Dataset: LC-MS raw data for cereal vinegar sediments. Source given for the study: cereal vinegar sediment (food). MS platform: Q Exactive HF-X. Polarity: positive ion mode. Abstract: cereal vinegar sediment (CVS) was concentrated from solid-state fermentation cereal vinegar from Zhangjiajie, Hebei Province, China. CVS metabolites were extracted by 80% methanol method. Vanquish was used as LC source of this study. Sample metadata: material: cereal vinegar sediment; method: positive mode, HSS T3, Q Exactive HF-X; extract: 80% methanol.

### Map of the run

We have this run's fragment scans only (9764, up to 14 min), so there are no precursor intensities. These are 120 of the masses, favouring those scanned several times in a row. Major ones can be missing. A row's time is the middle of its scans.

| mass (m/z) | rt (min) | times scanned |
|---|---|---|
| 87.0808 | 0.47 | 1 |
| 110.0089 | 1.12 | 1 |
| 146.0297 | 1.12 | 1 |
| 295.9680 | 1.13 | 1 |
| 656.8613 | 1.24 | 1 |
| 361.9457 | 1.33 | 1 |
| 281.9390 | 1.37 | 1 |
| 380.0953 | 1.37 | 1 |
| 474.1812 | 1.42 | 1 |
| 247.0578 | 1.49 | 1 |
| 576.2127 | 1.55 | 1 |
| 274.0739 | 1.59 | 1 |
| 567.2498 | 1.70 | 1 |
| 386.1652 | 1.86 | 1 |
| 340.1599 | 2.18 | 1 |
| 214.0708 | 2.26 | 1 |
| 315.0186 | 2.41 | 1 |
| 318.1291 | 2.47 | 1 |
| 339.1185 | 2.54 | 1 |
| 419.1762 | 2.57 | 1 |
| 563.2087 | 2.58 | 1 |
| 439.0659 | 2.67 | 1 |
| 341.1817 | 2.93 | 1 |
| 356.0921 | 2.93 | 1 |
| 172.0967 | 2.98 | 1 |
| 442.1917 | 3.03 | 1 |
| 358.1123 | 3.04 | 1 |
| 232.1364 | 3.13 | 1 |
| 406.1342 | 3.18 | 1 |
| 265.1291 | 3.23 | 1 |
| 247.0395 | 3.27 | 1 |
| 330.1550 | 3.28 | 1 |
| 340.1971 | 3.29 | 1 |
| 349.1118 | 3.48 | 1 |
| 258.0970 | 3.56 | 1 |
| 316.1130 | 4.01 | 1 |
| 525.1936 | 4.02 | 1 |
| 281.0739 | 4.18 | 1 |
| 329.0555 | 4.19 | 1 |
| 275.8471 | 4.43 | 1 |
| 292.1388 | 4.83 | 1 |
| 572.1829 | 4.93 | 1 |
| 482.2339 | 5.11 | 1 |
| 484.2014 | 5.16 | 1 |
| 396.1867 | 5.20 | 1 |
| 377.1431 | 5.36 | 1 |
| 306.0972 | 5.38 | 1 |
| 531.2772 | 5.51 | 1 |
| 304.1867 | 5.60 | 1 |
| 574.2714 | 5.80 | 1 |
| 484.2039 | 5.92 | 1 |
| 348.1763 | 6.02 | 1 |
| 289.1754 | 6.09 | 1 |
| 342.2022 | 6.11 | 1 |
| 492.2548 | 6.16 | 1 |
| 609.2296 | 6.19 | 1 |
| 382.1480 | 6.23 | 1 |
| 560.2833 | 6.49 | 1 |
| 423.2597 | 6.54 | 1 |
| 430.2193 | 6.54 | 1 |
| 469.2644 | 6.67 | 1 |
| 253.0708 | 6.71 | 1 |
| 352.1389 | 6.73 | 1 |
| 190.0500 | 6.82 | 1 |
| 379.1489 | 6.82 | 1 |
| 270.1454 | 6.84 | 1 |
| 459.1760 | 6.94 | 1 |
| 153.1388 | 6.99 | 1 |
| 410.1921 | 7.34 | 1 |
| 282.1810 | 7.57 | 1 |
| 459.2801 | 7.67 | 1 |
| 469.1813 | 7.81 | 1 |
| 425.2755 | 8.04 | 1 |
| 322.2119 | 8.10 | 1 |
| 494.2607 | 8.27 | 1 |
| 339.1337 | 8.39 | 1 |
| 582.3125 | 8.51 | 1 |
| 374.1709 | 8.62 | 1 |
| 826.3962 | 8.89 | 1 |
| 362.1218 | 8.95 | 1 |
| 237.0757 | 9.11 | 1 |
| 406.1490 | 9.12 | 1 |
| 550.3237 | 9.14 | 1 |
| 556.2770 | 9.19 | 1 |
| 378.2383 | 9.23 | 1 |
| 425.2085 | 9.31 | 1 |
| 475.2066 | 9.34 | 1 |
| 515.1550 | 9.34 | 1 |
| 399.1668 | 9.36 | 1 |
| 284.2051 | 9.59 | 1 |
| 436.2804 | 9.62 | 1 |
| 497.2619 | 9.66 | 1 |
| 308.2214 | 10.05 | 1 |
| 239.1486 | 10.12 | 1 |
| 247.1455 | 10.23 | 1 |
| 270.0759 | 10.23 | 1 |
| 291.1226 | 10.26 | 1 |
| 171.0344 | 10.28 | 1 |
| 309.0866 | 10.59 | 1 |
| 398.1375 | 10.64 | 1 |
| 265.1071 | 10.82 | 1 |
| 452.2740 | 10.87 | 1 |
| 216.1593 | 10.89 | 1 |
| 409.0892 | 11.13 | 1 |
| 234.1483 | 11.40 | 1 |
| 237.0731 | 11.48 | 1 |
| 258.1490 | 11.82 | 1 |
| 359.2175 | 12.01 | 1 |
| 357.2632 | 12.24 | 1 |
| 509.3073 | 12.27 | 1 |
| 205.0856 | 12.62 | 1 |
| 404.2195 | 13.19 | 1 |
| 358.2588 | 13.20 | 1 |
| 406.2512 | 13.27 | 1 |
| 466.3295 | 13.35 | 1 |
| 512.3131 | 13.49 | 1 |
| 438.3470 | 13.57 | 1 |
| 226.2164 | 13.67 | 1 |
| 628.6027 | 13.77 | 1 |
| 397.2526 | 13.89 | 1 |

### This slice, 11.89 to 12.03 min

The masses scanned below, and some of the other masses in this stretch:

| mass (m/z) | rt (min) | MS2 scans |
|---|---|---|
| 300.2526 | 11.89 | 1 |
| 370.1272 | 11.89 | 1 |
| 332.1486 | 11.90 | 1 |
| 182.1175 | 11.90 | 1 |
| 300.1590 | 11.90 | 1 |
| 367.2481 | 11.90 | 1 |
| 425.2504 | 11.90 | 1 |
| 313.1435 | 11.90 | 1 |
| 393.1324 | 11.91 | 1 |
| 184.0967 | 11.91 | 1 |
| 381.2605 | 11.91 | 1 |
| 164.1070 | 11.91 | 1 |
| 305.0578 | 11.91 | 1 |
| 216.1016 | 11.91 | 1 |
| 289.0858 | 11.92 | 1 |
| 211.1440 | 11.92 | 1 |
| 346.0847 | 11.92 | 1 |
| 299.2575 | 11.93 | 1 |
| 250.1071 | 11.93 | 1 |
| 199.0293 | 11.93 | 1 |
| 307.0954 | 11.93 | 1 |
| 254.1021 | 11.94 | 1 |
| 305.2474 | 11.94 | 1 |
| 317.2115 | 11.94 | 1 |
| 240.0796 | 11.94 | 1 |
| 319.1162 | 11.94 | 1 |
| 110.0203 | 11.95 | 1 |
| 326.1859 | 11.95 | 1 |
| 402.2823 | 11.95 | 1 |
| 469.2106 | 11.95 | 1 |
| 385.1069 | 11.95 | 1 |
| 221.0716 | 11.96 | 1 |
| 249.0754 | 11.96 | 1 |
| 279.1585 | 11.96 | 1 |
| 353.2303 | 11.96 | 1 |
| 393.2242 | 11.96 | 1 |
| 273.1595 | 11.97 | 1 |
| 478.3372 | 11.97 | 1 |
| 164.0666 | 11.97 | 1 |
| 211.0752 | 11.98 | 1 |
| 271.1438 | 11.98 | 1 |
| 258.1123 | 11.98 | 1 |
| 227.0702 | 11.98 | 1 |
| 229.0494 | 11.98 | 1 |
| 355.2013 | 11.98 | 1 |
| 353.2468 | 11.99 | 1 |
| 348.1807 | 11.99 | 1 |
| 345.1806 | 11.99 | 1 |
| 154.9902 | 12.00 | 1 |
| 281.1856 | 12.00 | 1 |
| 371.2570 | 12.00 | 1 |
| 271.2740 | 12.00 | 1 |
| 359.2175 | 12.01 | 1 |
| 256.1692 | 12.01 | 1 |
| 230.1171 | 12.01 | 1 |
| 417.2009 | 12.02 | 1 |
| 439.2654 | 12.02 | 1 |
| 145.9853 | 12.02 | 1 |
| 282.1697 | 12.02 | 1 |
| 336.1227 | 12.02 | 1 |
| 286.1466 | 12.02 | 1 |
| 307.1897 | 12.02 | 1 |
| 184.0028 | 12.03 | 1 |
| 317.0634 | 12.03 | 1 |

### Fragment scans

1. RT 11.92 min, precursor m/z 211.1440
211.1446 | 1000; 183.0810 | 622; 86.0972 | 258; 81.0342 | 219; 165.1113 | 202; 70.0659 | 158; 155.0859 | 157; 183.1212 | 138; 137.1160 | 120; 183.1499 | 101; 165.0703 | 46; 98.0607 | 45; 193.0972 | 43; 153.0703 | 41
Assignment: Ion C11H19N2O2+, likely [M+H]+ of C11H18N2O2; structure open.

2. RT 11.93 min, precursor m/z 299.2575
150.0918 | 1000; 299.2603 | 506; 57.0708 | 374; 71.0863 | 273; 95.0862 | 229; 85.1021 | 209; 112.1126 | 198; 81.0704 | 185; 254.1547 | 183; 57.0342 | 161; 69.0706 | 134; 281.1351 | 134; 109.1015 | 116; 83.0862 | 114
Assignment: Composition C18H35O3+; not identified further. (p = 0.95).
Assigned peaks:
- 57.0342: C3H5O+
- 57.0708: C4H9+
- 69.0706: C5H9+
- 71.0863: C5H11+
- 81.0704: C6H9+
- 83.0862: C6H11+
- 85.1021: C6H13+
- 95.0862: C7H11+
- 109.1015: C8H13+
- 299.2603: precursor

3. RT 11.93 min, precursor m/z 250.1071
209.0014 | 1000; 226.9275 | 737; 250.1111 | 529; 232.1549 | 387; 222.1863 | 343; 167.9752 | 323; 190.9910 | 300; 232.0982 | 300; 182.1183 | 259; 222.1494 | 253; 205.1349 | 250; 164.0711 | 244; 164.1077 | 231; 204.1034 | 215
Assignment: Losses from the precursor: H2O to 232.0982, CH2O2 to 204.1034, C3H2O3 to 164.1077. By mass alone: 164.1077 C10H14NO+.

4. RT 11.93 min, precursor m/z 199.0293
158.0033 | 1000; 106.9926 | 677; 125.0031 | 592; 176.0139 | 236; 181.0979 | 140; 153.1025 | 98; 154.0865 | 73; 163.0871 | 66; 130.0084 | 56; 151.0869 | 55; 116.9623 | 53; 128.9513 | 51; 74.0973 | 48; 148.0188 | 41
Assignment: Unassigned.

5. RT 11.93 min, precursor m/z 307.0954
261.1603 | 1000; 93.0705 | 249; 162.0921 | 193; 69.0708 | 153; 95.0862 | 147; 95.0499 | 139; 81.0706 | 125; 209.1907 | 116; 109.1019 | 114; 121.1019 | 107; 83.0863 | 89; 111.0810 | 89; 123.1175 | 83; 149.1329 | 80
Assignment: By mass alone: 149.1329 C11H17+, 123.1175 C9H15+, 121.1019 C9H13+, 111.0810 C7H11O+, 109.1019 C8H13+, 95.0862 C7H11+, 95.0499 C6H7O+, 93.0705 C7H9+, 83.0863 C6H11+, 81.0706 C6H9+, 69.0708 C5H9+.

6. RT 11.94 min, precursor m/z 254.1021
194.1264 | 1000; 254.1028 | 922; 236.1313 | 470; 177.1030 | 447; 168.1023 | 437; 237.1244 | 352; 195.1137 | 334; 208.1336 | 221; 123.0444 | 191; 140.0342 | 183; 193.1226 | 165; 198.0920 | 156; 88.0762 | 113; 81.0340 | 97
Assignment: Tentative composition C12H16NO5+. Another ion of the same compound would help confirm this.

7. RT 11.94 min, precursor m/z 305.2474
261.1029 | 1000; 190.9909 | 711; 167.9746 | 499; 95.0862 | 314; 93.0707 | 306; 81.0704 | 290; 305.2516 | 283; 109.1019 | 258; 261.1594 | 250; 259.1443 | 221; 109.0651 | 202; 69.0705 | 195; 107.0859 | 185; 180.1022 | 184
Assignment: Ion C20H33O2+, likely [M+H]+ of C20H32O2; structure open.

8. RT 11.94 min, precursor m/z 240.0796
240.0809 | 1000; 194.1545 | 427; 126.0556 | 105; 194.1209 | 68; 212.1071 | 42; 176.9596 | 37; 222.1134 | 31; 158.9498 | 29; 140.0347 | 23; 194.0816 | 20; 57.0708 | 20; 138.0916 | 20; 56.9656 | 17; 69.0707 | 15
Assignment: By mass alone: 126.0556 C6H8NO2+.

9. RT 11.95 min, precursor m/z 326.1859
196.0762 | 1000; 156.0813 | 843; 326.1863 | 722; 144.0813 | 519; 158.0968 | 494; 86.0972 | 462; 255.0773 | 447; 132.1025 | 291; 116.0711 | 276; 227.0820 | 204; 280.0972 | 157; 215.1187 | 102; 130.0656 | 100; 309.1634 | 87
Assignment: Ion C19H24N3O2+, likely [M+H]+ of C19H23N3O2; structure open. (p = 0.99). Class: Indoles and derivatives.
Assigned peaks:
- 86.0972: C5H12N+
- 116.0711: C5H10NO2+
- 130.0656: C9H8N+
- 132.1025: C6H14NO2+
- 144.0813: C10H10N+
- 156.0813: C11H10N+
- 158.0968: C11H12N+
- 196.0762: C13H10NO+
- 215.1187: C13H15N2O+
- 227.0820: C13H11N2O2+ (loss of C6H13N)
- 326.1863: precursor

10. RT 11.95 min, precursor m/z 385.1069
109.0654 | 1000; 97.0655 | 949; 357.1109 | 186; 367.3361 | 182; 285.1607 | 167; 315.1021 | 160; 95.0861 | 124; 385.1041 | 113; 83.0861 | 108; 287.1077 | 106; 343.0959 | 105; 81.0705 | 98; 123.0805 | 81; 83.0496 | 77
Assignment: Formula candidates: C24H17O5+, score 0.70. Under C24H17O5+: fragment formulas: 315.1021 C21H15O3+, 287.1077 C20H15O2+, 83.0496 C5H7O+.

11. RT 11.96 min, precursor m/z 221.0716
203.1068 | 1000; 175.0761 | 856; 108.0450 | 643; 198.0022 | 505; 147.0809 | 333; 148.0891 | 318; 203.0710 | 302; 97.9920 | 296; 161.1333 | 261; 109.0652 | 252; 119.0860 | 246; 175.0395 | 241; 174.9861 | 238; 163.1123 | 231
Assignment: By mass alone: 119.0860 C9H11+, 109.0652 C7H9O+.

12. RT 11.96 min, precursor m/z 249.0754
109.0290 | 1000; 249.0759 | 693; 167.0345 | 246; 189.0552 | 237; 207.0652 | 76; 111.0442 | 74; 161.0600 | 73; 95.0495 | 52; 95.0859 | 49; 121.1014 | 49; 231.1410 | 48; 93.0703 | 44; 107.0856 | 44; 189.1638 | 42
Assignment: Composition C13H13O5+; not identified further. (p = 0.96).
Assigned peaks:
- 93.0703: C7H9+
- 95.0495: C6H7O+
- 109.0290: C6H5O2+
- 111.0442: C6H7O2+
- 161.0600: C10H9O2+ (loss of C3H4O3)
- 167.0345: C8H7O4+ (loss of C5H6O)
- 189.0552: C11H9O3+ (loss of C2H4O2)
- 207.0652: C11H11O4+ (loss of C2H2O)
- 249.0759: precursor

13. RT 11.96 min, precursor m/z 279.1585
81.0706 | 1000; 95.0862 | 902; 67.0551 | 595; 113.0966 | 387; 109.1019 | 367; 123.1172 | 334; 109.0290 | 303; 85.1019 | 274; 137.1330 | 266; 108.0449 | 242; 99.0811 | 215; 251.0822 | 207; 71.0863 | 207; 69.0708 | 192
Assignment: Composition C16H23O4+; not identified further. (p = 1.00).
Assigned peaks:
- 67.0551: C5H7+
- 69.0708: C5H9+
- 71.0863: C5H11+
- 81.0706: C6H9+
- 85.1019: C6H13+
- 95.0862: C7H11+
- 99.0811: C6H11O+
- 109.0290: C6H5O2+
- 109.1019: C8H13+
- 113.0966: C7H13O+
- 123.1172: C9H15+
- 137.1330: C10H17+

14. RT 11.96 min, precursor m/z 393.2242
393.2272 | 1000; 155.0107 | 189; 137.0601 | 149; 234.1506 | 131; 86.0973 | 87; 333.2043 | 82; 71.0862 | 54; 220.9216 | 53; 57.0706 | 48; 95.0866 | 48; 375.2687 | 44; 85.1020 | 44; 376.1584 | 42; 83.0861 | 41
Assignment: Losses from the precursor: C2H4O2 to 333.2043. By mass alone: 95.0866 C7H11+, 86.0973 C5H12N+, 85.1020 C6H13+, 83.0861 C6H11+, 71.0862 C5H11+, 57.0706 C4H9+.

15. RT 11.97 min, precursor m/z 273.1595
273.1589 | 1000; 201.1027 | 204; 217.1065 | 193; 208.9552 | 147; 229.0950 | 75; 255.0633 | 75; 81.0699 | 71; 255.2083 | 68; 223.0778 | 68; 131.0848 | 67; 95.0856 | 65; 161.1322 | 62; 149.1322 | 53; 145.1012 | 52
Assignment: By mass alone: 95.0856 C7H11+, 81.0699 C6H9+.

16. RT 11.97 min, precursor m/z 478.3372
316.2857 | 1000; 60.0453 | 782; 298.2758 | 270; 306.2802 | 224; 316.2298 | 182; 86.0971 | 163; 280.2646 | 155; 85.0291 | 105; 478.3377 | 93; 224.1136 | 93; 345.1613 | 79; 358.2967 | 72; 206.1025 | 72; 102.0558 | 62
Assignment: Tentatively the lipid HexCer 18:0;O2 (C24H47NO8, [M+H]+). (p = 0.59).
Assigned peaks:
- 60.0453: C2H6NO+
- 85.0291: C4H5O2+
- 86.0971: C5H12N+
- 102.0558: C4H8NO2+
- 206.1025: C8H16NO5+
- 224.1136: C8H18NO6+
- 280.2646: C18H34NO+
- 298.2758: C18H36NO2+
- 316.2857: C18H38NO3+
- 358.2967: C20H40NO4+
- 478.3377: precursor

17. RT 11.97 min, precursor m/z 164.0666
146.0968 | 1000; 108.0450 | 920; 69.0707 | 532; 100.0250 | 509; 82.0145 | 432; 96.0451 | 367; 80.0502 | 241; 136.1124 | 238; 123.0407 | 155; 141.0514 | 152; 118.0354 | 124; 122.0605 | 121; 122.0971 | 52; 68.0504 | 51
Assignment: By mass alone: 96.0451 C5H6NO+.

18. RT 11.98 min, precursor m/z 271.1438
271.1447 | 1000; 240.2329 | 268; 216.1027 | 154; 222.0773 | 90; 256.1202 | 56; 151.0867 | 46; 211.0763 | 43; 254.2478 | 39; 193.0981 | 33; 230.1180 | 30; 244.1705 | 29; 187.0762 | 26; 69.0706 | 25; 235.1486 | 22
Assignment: Composition C16H19N2O2+; not identified further. Another ion of the same compound would help confirm this.

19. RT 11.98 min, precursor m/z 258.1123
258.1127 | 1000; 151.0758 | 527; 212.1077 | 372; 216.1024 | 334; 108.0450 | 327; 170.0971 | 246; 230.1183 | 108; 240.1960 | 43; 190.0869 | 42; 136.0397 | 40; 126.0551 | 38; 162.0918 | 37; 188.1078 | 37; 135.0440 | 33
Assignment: Composition C15H16NO3+; not identified further. (p = 0.99).
Assigned peaks:
- 108.0450: C6H6NO+
- 126.0551: C6H8NO2+
- 135.0440: C8H7O2+
- 136.0397: C7H6NO2+
- 151.0758: C9H11O2+
- 162.0918: C10H12NO+ (loss of C5H4O2)
- 170.0971: C12H12N+ (loss of C3H4O3)
- 188.1078: C12H14NO+ (loss of C3H2O2)
- 190.0869: C11H12NO2+ (loss of C4H4O)
- 212.1077: C14H14NO+ (loss of CH2O2)
- 216.1024: C13H14NO2+ (loss of C2H2O)
- 230.1183: C14H16NO2+ (loss of CO)
- 258.1127: precursor

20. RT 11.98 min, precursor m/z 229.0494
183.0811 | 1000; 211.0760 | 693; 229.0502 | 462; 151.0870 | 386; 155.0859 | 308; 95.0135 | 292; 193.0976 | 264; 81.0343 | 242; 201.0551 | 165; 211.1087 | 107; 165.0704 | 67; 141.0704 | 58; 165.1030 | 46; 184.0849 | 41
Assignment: Losses from the precursor: CO to 201.0551. By mass alone: 141.0704 C11H9+, 95.0135 C5H3O2+, 81.0343 C5H5O+.

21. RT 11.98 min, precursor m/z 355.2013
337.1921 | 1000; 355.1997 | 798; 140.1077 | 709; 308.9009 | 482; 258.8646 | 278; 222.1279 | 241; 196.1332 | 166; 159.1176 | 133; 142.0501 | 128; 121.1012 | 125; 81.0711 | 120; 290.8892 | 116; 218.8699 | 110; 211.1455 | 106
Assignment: Losses from the precursor: H2O to 337.1921. By mass alone: 159.1176 C12H15+, 142.0501 C6H8NO3+, 140.1077 C8H14NO+, 121.1012 C9H13+.

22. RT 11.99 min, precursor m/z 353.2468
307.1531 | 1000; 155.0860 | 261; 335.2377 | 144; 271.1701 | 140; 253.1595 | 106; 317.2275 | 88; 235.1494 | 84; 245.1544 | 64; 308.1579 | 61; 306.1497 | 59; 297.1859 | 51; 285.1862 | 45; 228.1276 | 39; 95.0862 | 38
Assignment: Tentative composition C24H33O2+. Another ion of the same compound would help confirm this.

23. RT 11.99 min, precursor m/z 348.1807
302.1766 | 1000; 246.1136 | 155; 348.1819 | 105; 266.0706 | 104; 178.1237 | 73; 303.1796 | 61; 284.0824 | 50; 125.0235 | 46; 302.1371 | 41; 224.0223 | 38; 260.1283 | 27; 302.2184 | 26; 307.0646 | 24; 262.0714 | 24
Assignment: Ion C19H26NO5+, likely [M+H]+ of C19H25NO5; structure open. (p = 0.95). Class: Carboxylic acids and derivatives.
Assigned peaks:
- 125.0235: C6H5O3+
- 178.1237: C11H16NO+
- 246.1136: C14H16NO3+
- 302.1766: C18H24NO3+ (loss of CH2O2)
- 348.1819: precursor

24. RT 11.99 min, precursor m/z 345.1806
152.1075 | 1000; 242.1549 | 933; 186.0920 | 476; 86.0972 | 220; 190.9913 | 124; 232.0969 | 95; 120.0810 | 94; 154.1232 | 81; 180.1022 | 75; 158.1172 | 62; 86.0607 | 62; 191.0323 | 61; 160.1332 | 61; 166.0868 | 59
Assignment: Ion C19H25N2O4+, likely [M+H]+ of C19H24N2O4; structure open. (p = 0.79).
Assigned peaks:
- 86.0607: C4H8NO+
- 86.0972: C5H12N+
- 120.0810: C8H10N+
- 152.1075: C9H14NO+
- 154.1232: C9H16NO+
- 160.1332: C8H18NO2+
- 166.0868: C9H12NO2+
- 180.1022: C10H14NO2+
- 186.0920: C12H12NO+
- 242.1549: C16H20NO+

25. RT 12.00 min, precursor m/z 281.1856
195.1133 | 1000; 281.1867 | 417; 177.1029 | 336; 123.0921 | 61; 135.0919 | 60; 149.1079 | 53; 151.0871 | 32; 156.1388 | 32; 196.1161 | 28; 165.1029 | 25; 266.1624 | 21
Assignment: Composition C15H25N2O3+; not identified further. (p = 0.96).
Assigned peaks:
- 123.0921: C7H11N2+
- 135.0919: C8H11N2+
- 149.1079: C9H13N2+
- 177.1029: C10H13N2O+
- 195.1133: C10H15N2O2+ (loss of C5H10O)
- 281.1867: precursor

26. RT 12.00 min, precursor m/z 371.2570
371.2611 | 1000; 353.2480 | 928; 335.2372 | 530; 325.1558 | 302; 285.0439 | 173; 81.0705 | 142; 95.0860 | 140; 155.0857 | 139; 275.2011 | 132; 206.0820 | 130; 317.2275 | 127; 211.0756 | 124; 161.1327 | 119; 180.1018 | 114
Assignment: Tentative composition C24H35O3+. (p = 0.82).
Assigned peaks:
- 81.0705: C6H9+
- 95.0860: C7H11+
- 155.0857: C12H11+
- 161.1327: C12H17+
- 275.2011: C18H27O2+ (loss of C6H8O)
- 317.2275: C24H29+ (loss of 3 H2O)
- 335.2372: C24H31O+ (loss of 2 H2O)
- 353.2480: C24H33O2+ (loss of H2O)
- 371.2611: precursor

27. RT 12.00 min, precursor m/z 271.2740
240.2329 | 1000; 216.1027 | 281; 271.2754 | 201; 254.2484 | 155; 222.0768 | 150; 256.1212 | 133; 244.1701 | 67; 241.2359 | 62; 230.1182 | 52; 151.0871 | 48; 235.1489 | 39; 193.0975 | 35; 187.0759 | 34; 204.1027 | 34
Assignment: Ion C16H35N2O+, likely [M+H]+ of C16H34N2O; structure open. (p = 0.84).
Assigned peaks:
- 240.2329: C15H30NO+ (loss of CH5N)
- 254.2484: C16H32NO+ (loss of NH3)
- 271.2754: precursor

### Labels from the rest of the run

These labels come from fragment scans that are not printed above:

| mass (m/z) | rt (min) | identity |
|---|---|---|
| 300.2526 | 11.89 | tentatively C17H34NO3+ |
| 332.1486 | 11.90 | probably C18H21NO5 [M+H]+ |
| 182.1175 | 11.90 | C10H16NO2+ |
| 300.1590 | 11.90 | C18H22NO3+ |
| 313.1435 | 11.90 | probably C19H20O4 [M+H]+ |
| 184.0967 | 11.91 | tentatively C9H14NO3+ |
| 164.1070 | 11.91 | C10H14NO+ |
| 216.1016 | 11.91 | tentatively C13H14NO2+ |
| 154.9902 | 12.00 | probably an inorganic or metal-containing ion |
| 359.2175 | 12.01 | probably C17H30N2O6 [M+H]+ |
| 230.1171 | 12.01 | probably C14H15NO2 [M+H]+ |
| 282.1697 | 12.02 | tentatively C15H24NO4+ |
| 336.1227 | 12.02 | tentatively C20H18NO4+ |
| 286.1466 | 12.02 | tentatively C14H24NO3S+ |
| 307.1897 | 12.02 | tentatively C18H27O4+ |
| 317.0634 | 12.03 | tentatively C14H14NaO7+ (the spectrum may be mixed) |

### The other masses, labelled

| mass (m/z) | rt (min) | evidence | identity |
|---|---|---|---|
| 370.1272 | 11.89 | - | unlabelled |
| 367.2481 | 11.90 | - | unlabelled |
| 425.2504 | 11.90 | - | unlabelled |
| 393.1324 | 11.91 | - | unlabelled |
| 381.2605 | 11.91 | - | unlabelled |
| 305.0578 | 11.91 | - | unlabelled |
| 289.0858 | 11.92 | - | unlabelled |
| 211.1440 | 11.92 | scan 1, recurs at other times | probably C11H18N2O2 [M+H]+ (perhaps background, or a peak's tail) |
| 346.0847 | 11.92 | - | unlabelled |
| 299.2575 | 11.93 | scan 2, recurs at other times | C18H35O3+ (perhaps background, or a peak's tail) |
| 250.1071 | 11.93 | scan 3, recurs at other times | unlabelled (perhaps background, or a peak's tail) |
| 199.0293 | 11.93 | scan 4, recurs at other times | unlabelled (perhaps background, or a peak's tail) |
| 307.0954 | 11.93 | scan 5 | unlabelled |
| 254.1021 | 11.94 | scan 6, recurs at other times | tentatively C12H16NO5+ (perhaps background, or a peak's tail) |
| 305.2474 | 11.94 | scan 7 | probably C20H32O2 [M+H]+ |
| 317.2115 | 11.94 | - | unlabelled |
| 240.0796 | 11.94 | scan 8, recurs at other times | unlabelled (perhaps background, or a peak's tail) |
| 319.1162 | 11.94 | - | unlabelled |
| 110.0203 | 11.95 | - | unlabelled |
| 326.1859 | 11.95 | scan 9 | probably C19H23N3O2 [M+H]+ |
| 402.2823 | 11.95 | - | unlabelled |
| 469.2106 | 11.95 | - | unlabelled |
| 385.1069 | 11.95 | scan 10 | unlabelled |
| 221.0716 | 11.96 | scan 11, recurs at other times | unlabelled (perhaps background, or a peak's tail) |
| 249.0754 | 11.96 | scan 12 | C13H13O5+ |
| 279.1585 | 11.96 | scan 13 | C16H23O4+ |
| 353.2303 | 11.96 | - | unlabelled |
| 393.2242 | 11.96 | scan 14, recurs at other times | unlabelled (perhaps background, or a peak's tail) |
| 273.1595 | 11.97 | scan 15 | unlabelled |
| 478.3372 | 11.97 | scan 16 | tentatively HexCer 18:0;O2, C24H47NO8 [M+H]+ |
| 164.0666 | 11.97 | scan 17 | unlabelled |
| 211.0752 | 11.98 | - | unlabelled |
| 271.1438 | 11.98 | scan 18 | probably C16H19N2O2+ |
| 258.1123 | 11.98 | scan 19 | C15H16NO3+ |
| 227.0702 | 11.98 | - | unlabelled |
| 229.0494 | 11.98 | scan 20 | unlabelled |
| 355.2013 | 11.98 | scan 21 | unlabelled |
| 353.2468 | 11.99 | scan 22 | tentatively C24H33O2+ |
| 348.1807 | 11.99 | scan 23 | probably C19H25NO5 [M+H]+ |
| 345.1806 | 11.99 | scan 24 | probably C19H24N2O4 [M+H]+ |
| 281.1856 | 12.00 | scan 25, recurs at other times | C15H25N2O3+ (perhaps background, or a peak's tail) |
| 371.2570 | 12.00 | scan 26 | tentatively C24H35O3+ |
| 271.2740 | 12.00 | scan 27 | probably C16H34N2O [M+H]+ |
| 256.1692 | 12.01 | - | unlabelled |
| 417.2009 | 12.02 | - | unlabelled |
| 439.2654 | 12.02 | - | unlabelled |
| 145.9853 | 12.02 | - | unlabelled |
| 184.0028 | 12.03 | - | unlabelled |